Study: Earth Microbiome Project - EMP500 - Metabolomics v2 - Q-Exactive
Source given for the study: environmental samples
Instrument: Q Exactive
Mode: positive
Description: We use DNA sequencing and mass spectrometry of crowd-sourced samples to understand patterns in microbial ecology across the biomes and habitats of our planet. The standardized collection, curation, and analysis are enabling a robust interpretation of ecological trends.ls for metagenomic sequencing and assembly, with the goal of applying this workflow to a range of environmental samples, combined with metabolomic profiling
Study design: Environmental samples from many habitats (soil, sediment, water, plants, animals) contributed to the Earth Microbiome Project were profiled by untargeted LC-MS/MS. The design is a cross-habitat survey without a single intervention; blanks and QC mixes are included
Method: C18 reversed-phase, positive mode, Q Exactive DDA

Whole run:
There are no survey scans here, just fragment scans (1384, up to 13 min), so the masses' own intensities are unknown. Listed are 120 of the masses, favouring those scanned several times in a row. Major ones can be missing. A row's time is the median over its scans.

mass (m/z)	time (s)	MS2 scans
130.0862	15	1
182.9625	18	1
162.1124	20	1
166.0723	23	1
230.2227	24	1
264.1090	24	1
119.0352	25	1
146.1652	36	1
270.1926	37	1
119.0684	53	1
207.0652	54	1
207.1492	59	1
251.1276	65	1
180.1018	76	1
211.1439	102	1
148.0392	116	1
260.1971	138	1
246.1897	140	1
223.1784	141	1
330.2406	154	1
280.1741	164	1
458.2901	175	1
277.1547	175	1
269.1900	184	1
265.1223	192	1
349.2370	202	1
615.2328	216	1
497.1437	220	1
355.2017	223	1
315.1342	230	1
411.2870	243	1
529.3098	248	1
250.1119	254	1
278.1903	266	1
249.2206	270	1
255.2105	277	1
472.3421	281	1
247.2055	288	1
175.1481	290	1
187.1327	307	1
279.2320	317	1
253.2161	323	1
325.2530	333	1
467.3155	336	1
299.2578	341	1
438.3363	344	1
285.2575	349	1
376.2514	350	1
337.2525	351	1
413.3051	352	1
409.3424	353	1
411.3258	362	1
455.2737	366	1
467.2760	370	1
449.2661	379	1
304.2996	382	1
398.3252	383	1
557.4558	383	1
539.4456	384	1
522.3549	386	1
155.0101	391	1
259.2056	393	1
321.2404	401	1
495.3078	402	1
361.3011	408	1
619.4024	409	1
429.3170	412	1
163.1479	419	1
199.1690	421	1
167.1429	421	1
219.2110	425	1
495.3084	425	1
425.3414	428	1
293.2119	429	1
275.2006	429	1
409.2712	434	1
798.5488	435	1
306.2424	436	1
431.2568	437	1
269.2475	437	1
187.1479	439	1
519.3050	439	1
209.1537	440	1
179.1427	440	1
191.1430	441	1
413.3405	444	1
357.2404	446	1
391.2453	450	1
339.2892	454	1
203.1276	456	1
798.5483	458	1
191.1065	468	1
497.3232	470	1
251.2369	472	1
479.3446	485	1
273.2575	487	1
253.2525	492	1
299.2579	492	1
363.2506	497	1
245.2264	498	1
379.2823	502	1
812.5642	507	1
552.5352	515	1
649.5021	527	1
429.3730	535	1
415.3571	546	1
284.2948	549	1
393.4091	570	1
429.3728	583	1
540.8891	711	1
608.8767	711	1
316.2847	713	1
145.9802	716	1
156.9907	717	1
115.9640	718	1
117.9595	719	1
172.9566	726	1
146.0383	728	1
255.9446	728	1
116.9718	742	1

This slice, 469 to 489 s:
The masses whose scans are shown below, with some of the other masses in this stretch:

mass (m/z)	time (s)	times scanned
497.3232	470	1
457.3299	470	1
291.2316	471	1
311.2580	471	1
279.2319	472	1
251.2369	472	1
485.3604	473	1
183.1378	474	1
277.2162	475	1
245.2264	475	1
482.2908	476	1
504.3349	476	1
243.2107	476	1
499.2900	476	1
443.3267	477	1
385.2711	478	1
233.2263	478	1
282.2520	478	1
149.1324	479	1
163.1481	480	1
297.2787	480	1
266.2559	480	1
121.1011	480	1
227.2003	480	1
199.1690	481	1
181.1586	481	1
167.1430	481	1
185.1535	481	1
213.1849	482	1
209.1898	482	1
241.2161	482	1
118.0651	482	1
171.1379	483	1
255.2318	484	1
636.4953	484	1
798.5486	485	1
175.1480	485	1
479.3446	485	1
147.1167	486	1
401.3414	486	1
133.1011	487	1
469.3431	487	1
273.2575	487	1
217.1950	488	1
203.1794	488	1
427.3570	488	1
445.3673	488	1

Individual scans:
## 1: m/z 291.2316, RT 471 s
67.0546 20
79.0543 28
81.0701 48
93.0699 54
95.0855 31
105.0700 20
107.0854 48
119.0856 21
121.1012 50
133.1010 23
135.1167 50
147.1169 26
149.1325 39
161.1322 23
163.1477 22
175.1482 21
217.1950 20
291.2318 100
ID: Composition C19H31O2+; not identified further. Estimated probability 1.00. Likely class: Fatty Acyls.
Annotated peaks: 67.0546 = C5H7+; 79.0543 = C6H7+; 81.0701 = C6H9+; 93.0699 = C7H9+; 95.0855 = C7H11+; 105.0700 = C8H9+; 107.0854 = C8H11+; 119.0856 = C9H11+; 133.1010 = C10H13+; 147.1169 = C11H15+; 149.1325 = C11H17+; 161.1322 = C12H17+; 163.1477 = C12H19+; 175.1482 = C13H19+; 217.1950 = C16H25+ (loss of C3H6O2); 291.2318 = C19H31O2+ precursor

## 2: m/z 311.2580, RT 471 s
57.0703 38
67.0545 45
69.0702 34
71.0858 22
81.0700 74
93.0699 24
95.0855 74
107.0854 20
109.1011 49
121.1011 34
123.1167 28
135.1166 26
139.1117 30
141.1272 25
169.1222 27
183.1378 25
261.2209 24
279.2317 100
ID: Composition C19H35O3+; not identified further. Estimated probability 1.00.
Annotated peaks: 57.0703 = C4H9+; 67.0545 = C5H7+; 69.0702 = C5H9+; 71.0858 = C5H11+; 81.0700 = C6H9+; 93.0699 = C7H9+; 95.0855 = C7H11+; 107.0854 = C8H11+; 109.1011 = C8H13+; 123.1167 = C9H15+; 139.1117 = C9H15O+; 141.1272 = C9H17O+; 169.1222 = C10H17O2+; 183.1378 = C11H19O2+; 261.2209 = C18H29O+; 279.2317 = C18H31O2+ (loss of CH4O)

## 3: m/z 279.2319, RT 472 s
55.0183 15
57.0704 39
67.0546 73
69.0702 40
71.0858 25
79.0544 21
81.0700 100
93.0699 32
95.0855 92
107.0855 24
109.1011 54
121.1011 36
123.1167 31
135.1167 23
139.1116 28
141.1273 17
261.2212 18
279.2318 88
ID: Composition C18H31O2+; not identified further. Estimated probability 1.00. Likely class: Fatty Acyls.
Annotated peaks: 55.0183 = C3H3O+; 57.0704 = C4H9+; 67.0546 = C5H7+; 69.0702 = C5H9+; 71.0858 = C5H11+; 79.0544 = C6H7+; 81.0700 = C6H9+; 93.0699 = C7H9+; 95.0855 = C7H11+; 107.0855 = C8H11+; 109.1011 = C8H13+; 123.1167 = C9H15+; 139.1116 = C9H15O+; 141.1273 = C9H17O+; 261.2212 = C18H29O+ (loss of H2O); 279.2318 = C18H31O2+ precursor

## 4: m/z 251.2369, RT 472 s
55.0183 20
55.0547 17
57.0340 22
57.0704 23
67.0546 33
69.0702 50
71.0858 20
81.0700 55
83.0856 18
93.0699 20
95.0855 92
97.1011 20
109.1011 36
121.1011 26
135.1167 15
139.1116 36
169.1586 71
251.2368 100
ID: Ion C17H31O+, likely [M+H]+ of C17H30O; structure open. Estimated probability 0.85. Likely class: Organooxygen compounds.
Chance of each structure for C17H30O [M+H]+: CCCCCCCCC(=O)C=CC1CCCCC1 (in silico) (0.11); other (0.89)
Annotated peaks: 55.0183 = C3H3O+; 55.0547 = C4H7+; 57.0340 = C3H5O+; 57.0704 = C4H9+; 67.0546 = C5H7+; 69.0702 = C5H9+; 71.0858 = C5H11+; 81.0700 = C6H9+; 83.0856 = C6H11+; 93.0699 = C7H9+; 95.0855 = C7H11+; 97.1011 = C7H13+; 109.1011 = C8H13+; 139.1116 = C9H15O+; 169.1586 = C11H21O+ (loss of C6H10); 251.2368 = C17H31O+ precursor

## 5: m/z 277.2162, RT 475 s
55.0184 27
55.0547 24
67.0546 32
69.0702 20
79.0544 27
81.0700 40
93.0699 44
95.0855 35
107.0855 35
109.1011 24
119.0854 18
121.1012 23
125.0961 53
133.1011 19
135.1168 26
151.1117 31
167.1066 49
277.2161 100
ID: Composition C18H29O2+; not identified further. Estimated probability 1.00.
Annotated peaks: 55.0184 = C3H3O+; 55.0547 = C4H7+; 67.0546 = C5H7+; 69.0702 = C5H9+; 79.0544 = C6H7+; 81.0700 = C6H9+; 93.0699 = C7H9+; 95.0855 = C7H11+; 107.0855 = C8H11+; 109.1011 = C8H13+; 119.0854 = C9H11+; 125.0961 = C8H13O+; 133.1011 = C10H13+; 151.1117 = C10H15O+; 167.1066 = C10H15O2+; 277.2161 = C18H29O2+ precursor

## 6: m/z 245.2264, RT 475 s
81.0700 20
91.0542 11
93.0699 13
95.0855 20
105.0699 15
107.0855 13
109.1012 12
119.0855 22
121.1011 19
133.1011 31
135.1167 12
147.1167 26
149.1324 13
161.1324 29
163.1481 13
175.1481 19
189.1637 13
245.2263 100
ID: Composition C18H29+; not identified further. Estimated probability 1.00.
Annotated peaks: 81.0700 = C6H9+; 91.0542 = C7H7+; 93.0699 = C7H9+; 95.0855 = C7H11+; 105.0699 = C8H9+; 107.0855 = C8H11+; 109.1012 = C8H13+; 119.0855 = C9H11+; 133.1011 = C10H13+; 147.1167 = C11H15+ (loss of C7H14); 149.1324 = C11H17+ (loss of C7H12); 161.1324 = C12H17+ (loss of C6H12); 163.1481 = C12H19+ (loss of C6H10); 175.1481 = C13H19+ (loss of C5H10); 189.1637 = C14H21+ (loss of C4H8); 245.2263 = C18H29+ precursor

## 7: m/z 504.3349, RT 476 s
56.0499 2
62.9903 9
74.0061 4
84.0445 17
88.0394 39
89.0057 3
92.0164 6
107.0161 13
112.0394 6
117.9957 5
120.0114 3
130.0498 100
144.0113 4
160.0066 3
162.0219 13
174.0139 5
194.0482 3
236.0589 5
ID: Formula candidates: C26H50NO6S+, score 0.90. Assuming C26H50NO6S+: assigned ions: 236.0589 C8H14NO5S+, 162.0219 C5H8NO3S+, 130.0498 C5H8NO3+, 117.9957 C3H4NO2S+, 112.0394 C5H6NO2+, 107.0161 C3H7O2S+, 92.0164 C2H6NOS+, 88.0394 C3H6NO2+, 84.0445 C4H6NO+, 62.9903 CH3OS+.

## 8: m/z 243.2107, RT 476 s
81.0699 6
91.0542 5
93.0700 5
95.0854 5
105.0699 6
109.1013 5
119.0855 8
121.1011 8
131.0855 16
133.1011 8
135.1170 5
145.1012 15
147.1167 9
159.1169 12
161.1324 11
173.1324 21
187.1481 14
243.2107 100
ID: Composition C18H27+; not identified further. Estimated probability 1.00.
Annotated peaks: 81.0699 = C6H9+; 91.0542 = C7H7+; 93.0700 = C7H9+; 95.0854 = C7H11+; 105.0699 = C8H9+; 109.1013 = C8H13+; 119.0855 = C9H11+; 131.0855 = C10H11+; 133.1011 = C10H13+; 145.1012 = C11H13+ (loss of C7H14); 147.1167 = C11H15+ (loss of C7H12); 159.1169 = C12H15+ (loss of C6H12); 161.1324 = C12H17+ (loss of C6H10); 173.1324 = C13H17+ (loss of C5H10); 187.1481 = C14H19+ (loss of C4H8); 243.2107 = C18H27+ precursor

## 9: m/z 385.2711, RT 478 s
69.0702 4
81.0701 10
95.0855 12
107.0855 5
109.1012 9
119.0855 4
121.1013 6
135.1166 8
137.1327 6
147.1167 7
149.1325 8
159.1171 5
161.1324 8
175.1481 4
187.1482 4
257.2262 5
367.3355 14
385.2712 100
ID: Ion formula probably C23H38NaO3+. This spectrum alone may not be enough to confirm it. Estimated probability 0.63.
Annotated peaks: 69.0702 = C5H9+; 81.0701 = C6H9+; 95.0855 = C7H11+; 107.0855 = C8H11+; 109.1012 = C8H13+; 119.0855 = C9H11+; 137.1327 = C10H17+; 147.1167 = C11H15+; 149.1325 = C11H17+; 159.1171 = C12H15+; 161.1324 = C12H17+; 175.1481 = C13H19+; 187.1482 = C14H19+; 257.2262 = C19H29+; 385.2712 = C23H38NaO3+ precursor

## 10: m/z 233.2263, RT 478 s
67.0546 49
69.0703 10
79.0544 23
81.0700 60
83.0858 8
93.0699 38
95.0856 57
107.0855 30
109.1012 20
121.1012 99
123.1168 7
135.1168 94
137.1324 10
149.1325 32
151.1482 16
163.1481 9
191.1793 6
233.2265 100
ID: Composition C17H29+; not identified further. Estimated probability 1.00.
Annotated peaks: 67.0546 = C5H7+; 69.0703 = C5H9+; 79.0544 = C6H7+; 81.0700 = C6H9+; 83.0858 = C6H11+; 93.0699 = C7H9+; 95.0856 = C7H11+; 107.0855 = C8H11+; 109.1012 = C8H13+; 123.1168 = C9H15+; 137.1324 = C10H17+ (loss of C7H12); 149.1325 = C11H17+ (loss of C6H12); 151.1482 = C11H19+ (loss of C6H10); 163.1481 = C12H19+ (loss of C5H10); 191.1793 = C14H23+ (loss of C3H6); 233.2265 = C17H29+ precursor

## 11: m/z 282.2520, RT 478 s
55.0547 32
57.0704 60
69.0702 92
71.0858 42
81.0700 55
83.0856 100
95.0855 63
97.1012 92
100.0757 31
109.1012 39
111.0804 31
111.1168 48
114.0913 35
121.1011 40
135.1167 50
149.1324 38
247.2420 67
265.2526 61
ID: Low-mass fragments fit 149.1324 C11H17+, 114.0913 C6H12NO+, 111.1168 C8H15+, 111.0804 C7H11O+, 109.1012 C8H13+, 100.0757 C5H10NO+, 97.1012 C7H13+, 95.0855 C7H11+, 81.0700 C6H9+, 71.0858 C5H11+, 69.0702 C5H9+.

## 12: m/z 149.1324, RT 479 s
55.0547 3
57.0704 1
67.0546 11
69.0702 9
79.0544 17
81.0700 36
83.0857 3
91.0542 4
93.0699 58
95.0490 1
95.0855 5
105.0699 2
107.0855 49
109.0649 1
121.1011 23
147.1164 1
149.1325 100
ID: Composition C11H17+; not identified further. May be an in-source fragment. Estimated probability 1.00.
Annotated peaks: 55.0547 = C4H7+ (loss of C7H10); 67.0546 = C5H7+ (loss of C6H10); 69.0702 = C5H9+ (loss of C6H8); 79.0544 = C6H7+ (loss of C5H10); 81.0700 = C6H9+ (loss of C5H8); 83.0857 = C6H11+ (loss of C5H6); 91.0542 = C7H7+ (loss of C4H10); 93.0699 = C7H9+ (loss of C4H8); 95.0855 = C7H11+ (loss of C4H6); 107.0855 = C8H11+ (loss of C3H6); 149.1325 = C11H17+ precursor

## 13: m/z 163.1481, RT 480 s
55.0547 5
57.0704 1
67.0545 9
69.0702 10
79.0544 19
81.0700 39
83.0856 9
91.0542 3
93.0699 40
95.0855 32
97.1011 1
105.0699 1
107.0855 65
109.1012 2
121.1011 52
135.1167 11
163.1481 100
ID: Composition C12H19+; not identified further. Estimated probability 0.99.
Annotated peaks: 55.0547 = C4H7+; 67.0545 = C5H7+ (loss of C7H12); 69.0702 = C5H9+ (loss of C7H10); 79.0544 = C6H7+ (loss of C6H12); 81.0700 = C6H9+ (loss of C6H10); 83.0856 = C6H11+ (loss of C6H8); 91.0542 = C7H7+ (loss of C5H12); 93.0699 = C7H9+ (loss of C5H10); 95.0855 = C7H11+ (loss of C5H8); 107.0855 = C8H11+ (loss of C4H8); 163.1481 = C12H19+ precursor

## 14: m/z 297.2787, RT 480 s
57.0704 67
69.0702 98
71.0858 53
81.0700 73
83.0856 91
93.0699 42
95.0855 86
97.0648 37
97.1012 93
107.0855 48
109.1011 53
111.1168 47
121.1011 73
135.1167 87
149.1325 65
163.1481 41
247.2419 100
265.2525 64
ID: A weak lead: FA 18:1 methyl ester, C19H36O2, [M+H]+. Estimated probability 0.65.
Annotated peaks: 57.0704 = C4H9+; 69.0702 = C5H9+; 71.0858 = C5H11+; 81.0700 = C6H9+; 83.0856 = C6H11+; 93.0699 = C7H9+; 95.0855 = C7H11+; 97.0648 = C6H9O+; 97.1012 = C7H13+; 107.0855 = C8H11+; 109.1011 = C8H13+; 111.1168 = C8H15+; 149.1325 = C11H17+; 163.1481 = C12H19+; 247.2419 = C18H31+; 265.2525 = C18H33O+ (loss of CH4O)

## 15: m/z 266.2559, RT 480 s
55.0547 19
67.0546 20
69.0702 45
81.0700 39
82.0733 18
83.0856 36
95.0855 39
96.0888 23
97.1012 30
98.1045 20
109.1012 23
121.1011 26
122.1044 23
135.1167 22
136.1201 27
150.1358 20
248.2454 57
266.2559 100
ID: Composition C18H33O+; not identified further. Estimated probability 0.97. Likely class: Fatty Acyls. What was isolated is the M+1 isotope of that ion.

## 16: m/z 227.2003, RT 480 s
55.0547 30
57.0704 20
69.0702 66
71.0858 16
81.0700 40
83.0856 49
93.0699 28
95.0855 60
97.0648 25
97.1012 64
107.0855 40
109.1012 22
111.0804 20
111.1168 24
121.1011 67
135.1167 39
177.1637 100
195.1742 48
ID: Composition C14H27O2+; not identified further. Estimated probability 1.00. Likely class: Fatty Acyls.
Annotated peaks: 55.0547 = C4H7+; 57.0704 = C4H9+; 69.0702 = C5H9+; 71.0858 = C5H11+; 81.0700 = C6H9+; 83.0856 = C6H11+; 93.0699 = C7H9+; 95.0855 = C7H11+; 97.0648 = C6H9O+; 97.1012 = C7H13+; 107.0855 = C8H11+; 109.1012 = C8H13+; 111.0804 = C7H11O+; 111.1168 = C8H15+; 177.1637 = C13H21+; 195.1742 = C13H23O+ (loss of CH4O)

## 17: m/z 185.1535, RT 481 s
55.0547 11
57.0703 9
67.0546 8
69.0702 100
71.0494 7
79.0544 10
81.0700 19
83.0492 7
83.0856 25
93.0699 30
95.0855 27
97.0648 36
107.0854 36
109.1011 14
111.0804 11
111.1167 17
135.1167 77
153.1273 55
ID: Composition C11H21O2+; not identified further. Estimated probability 1.00.
Annotated peaks: 55.0547 = C4H7+; 57.0703 = C4H9+; 67.0546 = C5H7+; 69.0702 = C5H9+; 71.0494 = C4H7O+; 79.0544 = C6H7+; 81.0700 = C6H9+; 83.0492 = C5H7O+; 83.0856 = C6H11+; 93.0699 = C7H9+; 95.0855 = C7H11+ (loss of C4H10O2); 97.0648 = C6H9O+ (loss of C5H12O); 107.0854 = C8H11+; 109.1011 = C8H13+ (loss of C3H8O2); 111.0804 = C7H11O+ (loss of C4H10O); 111.1167 = C8H15+ (loss of C3H6O2); 153.1273 = C10H17O+ (loss of CH4O)

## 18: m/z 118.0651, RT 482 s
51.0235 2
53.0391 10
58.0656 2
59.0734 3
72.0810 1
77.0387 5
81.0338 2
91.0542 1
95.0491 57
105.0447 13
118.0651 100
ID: Ion formula probably C8H8N+.

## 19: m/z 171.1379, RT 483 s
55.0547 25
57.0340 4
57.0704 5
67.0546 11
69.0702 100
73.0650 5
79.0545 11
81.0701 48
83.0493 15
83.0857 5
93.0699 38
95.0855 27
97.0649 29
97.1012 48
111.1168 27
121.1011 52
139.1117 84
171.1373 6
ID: A weak lead: FA 9:1 methyl ester, C10H18O2, [M+H]+. Estimated probability 0.52.
Annotated peaks: 55.0547 = C4H7+; 57.0704 = C4H9+; 67.0546 = C5H7+; 69.0702 = C5H9+; 73.0650 = C4H9O+ (loss of C6H10O); 79.0545 = C6H7+; 81.0701 = C6H9+ (loss of C4H10O2); 83.0493 = C5H7O+ (loss of C5H12O); 83.0857 = C6H11+ (loss of C4H8O2); 93.0699 = C7H9+; 95.0855 = C7H11+ (loss of C3H8O2); 97.0649 = C6H9O+ (loss of C4H10O); 97.1012 = C7H13+ (loss of C3H6O2); 111.1168 = C8H15+ (loss of C2H4O2); 139.1117 = C9H15O+ (loss of CH4O); 171.1373 = C10H19O2+ precursor

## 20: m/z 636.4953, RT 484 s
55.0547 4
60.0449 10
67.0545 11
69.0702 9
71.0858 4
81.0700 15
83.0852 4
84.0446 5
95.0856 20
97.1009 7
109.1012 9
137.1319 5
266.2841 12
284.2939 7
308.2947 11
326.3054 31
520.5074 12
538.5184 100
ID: A weak lead: CerP 34:0;O3, C34H70NO7P, [M+H]+. Estimated probability 0.65.
Annotated peaks: 60.0449 = C2H6NO+; 67.0545 = C5H7+; 69.0702 = C5H9+; 71.0858 = C5H11+; 81.0700 = C6H9+; 83.0852 = C6H11+; 84.0446 = C4H6NO+; 95.0856 = C7H11+; 97.1009 = C7H13+; 109.1012 = C8H13+; 137.1319 = C10H17+; 266.2841 = C18H36N+; 284.2939 = C18H38NO+; 308.2947 = C20H38NO+; 326.3054 = C20H40NO2+; 538.5184 = C34H68NO3+ (loss of H3PO4)

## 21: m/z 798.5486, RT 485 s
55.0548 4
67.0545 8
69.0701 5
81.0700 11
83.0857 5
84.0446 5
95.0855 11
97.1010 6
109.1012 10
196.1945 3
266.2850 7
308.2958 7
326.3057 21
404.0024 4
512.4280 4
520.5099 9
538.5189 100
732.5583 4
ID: Probably PI-Cer 34:0;O3, C40H80NO12P, as [M+H]+. Estimated probability 0.72.
Annotated peaks: 55.0548 = C4H7+; 67.0545 = C5H7+; 69.0701 = C5H9+; 81.0700 = C6H9+; 83.0857 = C6H11+; 84.0446 = C4H6NO+; 95.0855 = C7H11+; 97.1010 = C7H13+; 109.1012 = C8H13+; 266.2850 = C18H36N+; 326.3057 = C20H40NO2+; 520.5099 = C34H66NO2+; 538.5189 = C34H68NO3+

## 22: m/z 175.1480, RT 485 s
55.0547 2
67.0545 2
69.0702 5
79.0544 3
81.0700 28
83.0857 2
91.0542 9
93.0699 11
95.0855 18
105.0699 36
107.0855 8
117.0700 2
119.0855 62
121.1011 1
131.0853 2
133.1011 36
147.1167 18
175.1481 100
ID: Composition C13H19+; not identified further. Estimated probability 1.00.
Annotated peaks: 69.0702 = C5H9+; 79.0544 = C6H7+ (loss of C7H12); 81.0700 = C6H9+ (loss of C7H10); 91.0542 = C7H7+ (loss of C6H12); 93.0699 = C7H9+ (loss of C6H10); 95.0855 = C7H11+ (loss of C6H8); 105.0699 = C8H9+ (loss of C5H10); 107.0855 = C8H11+ (loss of C5H8); 119.0855 = C9H11+ (loss of C4H8); 133.1011 = C10H13+ (loss of C3H6); 147.1167 = C11H15+ (loss of C2H4); 175.1481 = C13H19+ precursor

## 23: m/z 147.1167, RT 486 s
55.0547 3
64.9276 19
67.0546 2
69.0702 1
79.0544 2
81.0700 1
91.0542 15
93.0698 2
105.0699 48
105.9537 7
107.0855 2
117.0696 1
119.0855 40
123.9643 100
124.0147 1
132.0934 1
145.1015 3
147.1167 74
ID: Ion formula probably C11H15+.

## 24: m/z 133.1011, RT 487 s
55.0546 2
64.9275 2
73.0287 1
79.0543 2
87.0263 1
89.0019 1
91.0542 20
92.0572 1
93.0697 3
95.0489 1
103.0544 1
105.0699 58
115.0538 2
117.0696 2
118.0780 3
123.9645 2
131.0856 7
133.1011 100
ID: Composition C10H13+; not identified further. Estimated probability 1.00.
Annotated peaks: 91.0542 = C7H7+ (loss of C3H6); 93.0697 = C7H9+ (loss of C3H4); 105.0699 = C8H9+ (loss of C2H4); 133.1011 = C10H13+ precursor

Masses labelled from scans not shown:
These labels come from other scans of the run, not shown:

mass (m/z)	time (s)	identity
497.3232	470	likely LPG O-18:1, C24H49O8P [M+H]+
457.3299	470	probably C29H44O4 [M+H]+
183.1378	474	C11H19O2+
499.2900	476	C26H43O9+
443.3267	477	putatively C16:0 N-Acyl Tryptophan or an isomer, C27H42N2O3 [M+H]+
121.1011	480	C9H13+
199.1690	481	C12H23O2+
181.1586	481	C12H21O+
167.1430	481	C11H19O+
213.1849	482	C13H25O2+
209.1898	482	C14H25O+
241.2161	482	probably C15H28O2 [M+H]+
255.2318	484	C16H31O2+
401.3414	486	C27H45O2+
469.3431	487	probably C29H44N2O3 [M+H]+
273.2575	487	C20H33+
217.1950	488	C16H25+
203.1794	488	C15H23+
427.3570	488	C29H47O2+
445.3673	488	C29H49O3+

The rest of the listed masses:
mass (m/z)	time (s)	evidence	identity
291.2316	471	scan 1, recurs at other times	C19H31O2+ (perhaps background, or a peak's tail)
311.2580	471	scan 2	C19H35O3+
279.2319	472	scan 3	C18H31O2+
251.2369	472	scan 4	probably C17H30O [M+H]+
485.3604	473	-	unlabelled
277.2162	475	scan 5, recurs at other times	C18H29O2+ (perhaps background, or a peak's tail)
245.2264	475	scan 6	C18H29+
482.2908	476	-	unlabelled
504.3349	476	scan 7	unlabelled
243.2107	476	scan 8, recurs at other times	C18H27+ (perhaps background, or a peak's tail)
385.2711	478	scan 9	tentatively C23H38NaO3+
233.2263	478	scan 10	C17H29+
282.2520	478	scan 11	unlabelled
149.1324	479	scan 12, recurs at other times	C11H17+ (perhaps background, or a peak's tail)
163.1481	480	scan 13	C12H19+
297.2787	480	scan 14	tentatively FA 18:1 methyl ester, C19H36O2 [M+H]+
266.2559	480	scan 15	perhaps an isotope peak of C18H33O+
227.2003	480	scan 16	C14H27O2+
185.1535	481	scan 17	C11H21O2+
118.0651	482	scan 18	tentatively C8H8N+
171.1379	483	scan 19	tentatively FA 9:1 methyl ester, C10H18O2 [M+H]+
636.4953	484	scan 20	tentatively CerP 34:0;O3, C34H70NO7P [M+H]+
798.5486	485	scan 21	likely PI-Cer 34:0;O3, C40H80NO12P [M+H]+
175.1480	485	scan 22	C13H19+
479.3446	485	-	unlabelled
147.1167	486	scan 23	tentatively C11H15+
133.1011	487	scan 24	C10H13+